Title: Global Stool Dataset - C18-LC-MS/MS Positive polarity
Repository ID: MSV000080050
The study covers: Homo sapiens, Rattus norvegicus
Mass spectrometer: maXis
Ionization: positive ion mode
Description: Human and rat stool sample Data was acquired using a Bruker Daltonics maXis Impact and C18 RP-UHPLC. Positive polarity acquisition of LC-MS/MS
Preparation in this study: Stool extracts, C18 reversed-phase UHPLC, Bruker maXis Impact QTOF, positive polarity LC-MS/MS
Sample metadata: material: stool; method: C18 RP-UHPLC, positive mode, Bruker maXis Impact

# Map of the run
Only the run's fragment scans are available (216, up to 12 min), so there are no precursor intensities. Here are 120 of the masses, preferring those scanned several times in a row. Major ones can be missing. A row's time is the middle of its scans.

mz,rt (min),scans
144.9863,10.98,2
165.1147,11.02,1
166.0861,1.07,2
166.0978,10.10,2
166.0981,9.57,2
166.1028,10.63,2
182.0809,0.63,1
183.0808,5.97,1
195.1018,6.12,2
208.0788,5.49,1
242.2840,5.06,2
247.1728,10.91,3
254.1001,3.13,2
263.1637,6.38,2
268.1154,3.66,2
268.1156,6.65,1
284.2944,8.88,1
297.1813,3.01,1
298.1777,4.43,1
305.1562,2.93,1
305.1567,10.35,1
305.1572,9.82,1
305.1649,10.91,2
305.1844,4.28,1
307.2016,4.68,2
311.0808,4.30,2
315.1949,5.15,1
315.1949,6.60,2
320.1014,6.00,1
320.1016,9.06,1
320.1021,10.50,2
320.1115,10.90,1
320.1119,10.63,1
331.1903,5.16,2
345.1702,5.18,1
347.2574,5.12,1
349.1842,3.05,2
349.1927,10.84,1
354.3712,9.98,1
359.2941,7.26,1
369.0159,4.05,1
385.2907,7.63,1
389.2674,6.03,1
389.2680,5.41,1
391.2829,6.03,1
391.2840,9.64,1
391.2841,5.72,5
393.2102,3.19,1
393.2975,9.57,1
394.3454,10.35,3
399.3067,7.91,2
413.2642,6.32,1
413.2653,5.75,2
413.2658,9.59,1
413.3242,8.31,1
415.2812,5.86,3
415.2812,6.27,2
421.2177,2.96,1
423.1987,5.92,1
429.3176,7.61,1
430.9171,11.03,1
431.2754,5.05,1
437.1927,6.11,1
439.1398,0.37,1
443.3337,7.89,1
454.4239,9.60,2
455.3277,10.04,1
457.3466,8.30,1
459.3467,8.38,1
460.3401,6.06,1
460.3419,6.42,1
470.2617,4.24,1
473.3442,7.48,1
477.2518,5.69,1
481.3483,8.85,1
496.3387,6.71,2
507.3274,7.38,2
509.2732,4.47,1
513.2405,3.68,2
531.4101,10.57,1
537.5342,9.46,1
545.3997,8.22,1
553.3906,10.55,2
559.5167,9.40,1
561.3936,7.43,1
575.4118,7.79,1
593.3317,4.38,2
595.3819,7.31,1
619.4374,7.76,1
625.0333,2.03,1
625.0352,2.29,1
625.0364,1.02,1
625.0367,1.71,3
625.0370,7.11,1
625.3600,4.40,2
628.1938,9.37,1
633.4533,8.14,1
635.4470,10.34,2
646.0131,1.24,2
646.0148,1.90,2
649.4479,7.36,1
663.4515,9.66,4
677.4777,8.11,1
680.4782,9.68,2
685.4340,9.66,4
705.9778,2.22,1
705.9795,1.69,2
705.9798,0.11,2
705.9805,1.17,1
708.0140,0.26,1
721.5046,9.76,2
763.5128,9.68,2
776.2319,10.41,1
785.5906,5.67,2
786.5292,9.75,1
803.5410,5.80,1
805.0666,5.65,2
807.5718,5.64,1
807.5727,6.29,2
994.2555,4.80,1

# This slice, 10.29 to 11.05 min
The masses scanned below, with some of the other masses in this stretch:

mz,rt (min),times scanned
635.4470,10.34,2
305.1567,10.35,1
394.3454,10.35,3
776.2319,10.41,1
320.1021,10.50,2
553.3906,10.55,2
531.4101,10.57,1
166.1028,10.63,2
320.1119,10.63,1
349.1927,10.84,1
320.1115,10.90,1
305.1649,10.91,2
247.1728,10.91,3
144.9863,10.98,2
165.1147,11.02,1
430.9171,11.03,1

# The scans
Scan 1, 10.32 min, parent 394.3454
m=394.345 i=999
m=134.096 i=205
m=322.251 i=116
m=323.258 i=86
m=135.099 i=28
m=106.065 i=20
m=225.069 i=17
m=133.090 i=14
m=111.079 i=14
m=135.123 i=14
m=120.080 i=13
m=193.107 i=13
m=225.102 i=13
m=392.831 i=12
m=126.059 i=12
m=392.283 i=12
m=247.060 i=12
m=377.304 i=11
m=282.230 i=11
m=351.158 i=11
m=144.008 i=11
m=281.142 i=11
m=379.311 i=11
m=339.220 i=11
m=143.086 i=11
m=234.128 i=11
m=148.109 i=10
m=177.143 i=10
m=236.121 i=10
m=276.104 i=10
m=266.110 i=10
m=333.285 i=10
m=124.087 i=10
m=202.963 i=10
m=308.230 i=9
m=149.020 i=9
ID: [M+H]+ of C28H43N; best candidate, uncertain: DODPA, CC(C)(C)CC(C)(C)c1ccc(Nc2ccc(C(C)(C)CC(C)(C)C)cc2)cc1. (p = 0.53). Class: Benzene and substituted derivatives.
Possible structures for C28H43N [M+H]+ (probability):
  DODPA, CC(C)(C)CC(C)(C)c1ccc(Nc2ccc(C(C)(C)CC(C)(C)C)cc2)cc1: 53%
  CCC(C)CC(C)(C)c1ccc(Nc2ccc(C(C)(C)CC(C)(C)C)cc2)cc1: 7%
  none of these: 40%
Peak assignments:
  106.065 C7H8N+
  120.080 C8H10N+
  134.096 C9H12N+
  143.086 C11H11+
  322.251 C23H32N+
  394.345 C28H44N+ precursor

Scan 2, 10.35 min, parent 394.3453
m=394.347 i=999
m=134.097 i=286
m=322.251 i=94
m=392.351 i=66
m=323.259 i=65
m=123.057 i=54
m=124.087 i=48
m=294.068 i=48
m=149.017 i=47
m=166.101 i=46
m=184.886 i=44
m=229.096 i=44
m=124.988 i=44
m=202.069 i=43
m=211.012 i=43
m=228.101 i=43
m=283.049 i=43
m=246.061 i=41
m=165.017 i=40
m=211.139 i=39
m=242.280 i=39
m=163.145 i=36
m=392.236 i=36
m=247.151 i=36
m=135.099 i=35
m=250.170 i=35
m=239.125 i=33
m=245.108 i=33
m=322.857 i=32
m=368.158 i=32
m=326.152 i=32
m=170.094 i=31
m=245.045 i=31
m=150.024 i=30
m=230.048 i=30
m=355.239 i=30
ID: Tentatively DODPA, CC(C)(C)CC(C)(C)c1ccc(Nc2ccc(C(C)(C)CC(C)(C)C)cc2)cc1 or a related isomer (C28H43N, [M+H]+).

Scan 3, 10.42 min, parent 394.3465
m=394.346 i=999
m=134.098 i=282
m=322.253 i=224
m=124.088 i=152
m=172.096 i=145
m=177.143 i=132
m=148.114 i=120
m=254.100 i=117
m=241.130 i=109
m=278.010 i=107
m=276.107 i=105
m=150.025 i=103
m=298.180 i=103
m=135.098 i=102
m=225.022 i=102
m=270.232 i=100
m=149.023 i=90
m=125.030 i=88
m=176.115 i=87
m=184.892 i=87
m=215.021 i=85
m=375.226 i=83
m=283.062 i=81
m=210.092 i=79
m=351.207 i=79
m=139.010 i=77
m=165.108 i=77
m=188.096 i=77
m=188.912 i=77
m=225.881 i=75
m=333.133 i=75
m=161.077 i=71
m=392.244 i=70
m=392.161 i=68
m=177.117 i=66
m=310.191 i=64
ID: Ion formula C28H44N+; adduct and structure open. A better scan would help confirm this.

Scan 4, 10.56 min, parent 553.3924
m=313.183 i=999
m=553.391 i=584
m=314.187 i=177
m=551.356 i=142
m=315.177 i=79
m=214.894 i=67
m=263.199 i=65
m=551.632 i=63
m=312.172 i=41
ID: Ion formula probably C30H58NaO5S+. A better scan would help confirm this. (p = 0.69).
Possible structures for C30H58O5S [M+Na]+ (probability):
  Didodecyl 3,3'-sulphinylbispropionate, CCCCCCCCCCCCOC(=O)CC[S+]([O-])CCC(=O)OCCCCCCCCCCCC: 24%
  none of these: 76%

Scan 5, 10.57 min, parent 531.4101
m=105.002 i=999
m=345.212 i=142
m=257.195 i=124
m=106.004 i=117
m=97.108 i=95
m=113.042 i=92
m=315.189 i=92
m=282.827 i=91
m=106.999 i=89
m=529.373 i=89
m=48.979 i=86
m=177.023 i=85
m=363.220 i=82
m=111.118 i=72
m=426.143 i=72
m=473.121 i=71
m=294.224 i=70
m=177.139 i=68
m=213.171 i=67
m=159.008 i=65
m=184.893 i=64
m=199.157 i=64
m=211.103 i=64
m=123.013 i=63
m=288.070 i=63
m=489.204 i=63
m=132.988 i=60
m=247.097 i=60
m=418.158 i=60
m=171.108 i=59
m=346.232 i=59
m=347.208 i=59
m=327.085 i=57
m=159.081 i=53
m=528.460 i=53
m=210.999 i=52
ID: Ion formula C30H59O5S+; adduct and structure open. A better scan would help confirm this.

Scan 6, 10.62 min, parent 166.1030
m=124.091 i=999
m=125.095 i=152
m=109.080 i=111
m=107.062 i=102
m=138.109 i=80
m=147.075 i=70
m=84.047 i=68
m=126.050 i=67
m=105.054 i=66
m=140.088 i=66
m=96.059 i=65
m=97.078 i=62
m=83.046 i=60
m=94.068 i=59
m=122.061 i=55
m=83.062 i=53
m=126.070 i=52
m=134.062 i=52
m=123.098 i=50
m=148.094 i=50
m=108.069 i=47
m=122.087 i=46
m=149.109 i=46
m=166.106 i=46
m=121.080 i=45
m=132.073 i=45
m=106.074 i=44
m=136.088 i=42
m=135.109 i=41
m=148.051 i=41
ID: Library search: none. No confident formula.

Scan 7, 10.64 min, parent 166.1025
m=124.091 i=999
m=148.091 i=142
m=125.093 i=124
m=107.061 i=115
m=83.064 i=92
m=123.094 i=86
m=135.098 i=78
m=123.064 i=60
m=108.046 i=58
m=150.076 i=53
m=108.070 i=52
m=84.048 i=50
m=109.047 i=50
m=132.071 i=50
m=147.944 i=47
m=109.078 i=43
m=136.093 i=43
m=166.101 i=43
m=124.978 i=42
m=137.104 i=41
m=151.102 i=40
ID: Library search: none. No confident formula. Mass differences fit H2O to 148.091, C2H2O to 124.091.

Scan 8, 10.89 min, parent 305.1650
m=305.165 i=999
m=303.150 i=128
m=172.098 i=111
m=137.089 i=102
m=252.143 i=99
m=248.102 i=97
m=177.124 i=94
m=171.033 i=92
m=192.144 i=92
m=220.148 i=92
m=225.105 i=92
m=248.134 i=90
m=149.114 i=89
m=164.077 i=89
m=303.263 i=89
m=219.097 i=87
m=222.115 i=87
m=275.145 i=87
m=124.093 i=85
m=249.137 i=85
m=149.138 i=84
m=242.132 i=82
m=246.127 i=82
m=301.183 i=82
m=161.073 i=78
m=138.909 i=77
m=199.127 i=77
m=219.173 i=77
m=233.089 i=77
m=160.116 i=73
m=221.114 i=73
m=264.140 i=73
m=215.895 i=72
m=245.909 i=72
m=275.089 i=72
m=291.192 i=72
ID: Ion formula probably C20H21N2O+.

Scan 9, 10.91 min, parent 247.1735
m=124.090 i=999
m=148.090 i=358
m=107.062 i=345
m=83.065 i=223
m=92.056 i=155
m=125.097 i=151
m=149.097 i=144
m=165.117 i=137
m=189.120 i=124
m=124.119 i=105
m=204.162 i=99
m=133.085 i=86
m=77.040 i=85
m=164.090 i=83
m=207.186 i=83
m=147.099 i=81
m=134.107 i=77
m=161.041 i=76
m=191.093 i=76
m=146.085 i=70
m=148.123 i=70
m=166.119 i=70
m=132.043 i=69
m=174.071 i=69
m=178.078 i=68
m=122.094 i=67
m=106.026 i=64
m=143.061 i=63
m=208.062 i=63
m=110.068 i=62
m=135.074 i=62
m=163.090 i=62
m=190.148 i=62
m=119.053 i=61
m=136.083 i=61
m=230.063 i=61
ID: The ion at 124.090 would be the monomer if this is a proton-bound dimer. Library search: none. No confident formula.

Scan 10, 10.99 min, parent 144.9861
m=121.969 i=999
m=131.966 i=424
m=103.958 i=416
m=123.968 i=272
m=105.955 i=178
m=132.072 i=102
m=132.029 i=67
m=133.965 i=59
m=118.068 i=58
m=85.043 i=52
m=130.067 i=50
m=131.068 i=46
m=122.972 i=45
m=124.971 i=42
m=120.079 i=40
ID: Likely inorganic or metal-containing ion. (p = 0.80)

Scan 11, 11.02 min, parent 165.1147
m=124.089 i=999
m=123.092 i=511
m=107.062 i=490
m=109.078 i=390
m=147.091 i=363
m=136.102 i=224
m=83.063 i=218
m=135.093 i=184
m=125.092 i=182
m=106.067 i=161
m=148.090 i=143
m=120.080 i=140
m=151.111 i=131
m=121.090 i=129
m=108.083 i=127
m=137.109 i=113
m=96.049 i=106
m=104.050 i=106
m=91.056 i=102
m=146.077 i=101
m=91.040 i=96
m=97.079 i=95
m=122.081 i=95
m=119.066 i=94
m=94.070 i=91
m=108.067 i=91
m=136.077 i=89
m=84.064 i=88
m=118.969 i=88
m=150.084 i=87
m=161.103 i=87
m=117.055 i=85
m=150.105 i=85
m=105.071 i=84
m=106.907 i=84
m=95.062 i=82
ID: Ion formula probably C8H13N4+. A better scan would help confirm this. Much of the strong signal is not assigned to this ion.

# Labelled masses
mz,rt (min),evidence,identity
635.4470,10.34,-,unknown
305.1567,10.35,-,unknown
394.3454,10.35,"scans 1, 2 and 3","tentatively DODPA, C28H43N [M+H]+, usually a lab contaminant"
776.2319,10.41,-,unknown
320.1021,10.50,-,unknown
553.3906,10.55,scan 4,tentatively C30H58NaO5S+
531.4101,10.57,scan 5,probably C30H59O5S+
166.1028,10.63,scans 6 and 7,unknown
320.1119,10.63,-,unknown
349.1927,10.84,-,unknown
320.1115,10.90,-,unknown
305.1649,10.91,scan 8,tentatively C20H21N2O+
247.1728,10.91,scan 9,unknown
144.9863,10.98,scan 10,probably an inorganic or metal-containing ion
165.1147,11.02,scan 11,tentatively C8H13N4+ (the spectrum may be mixed)
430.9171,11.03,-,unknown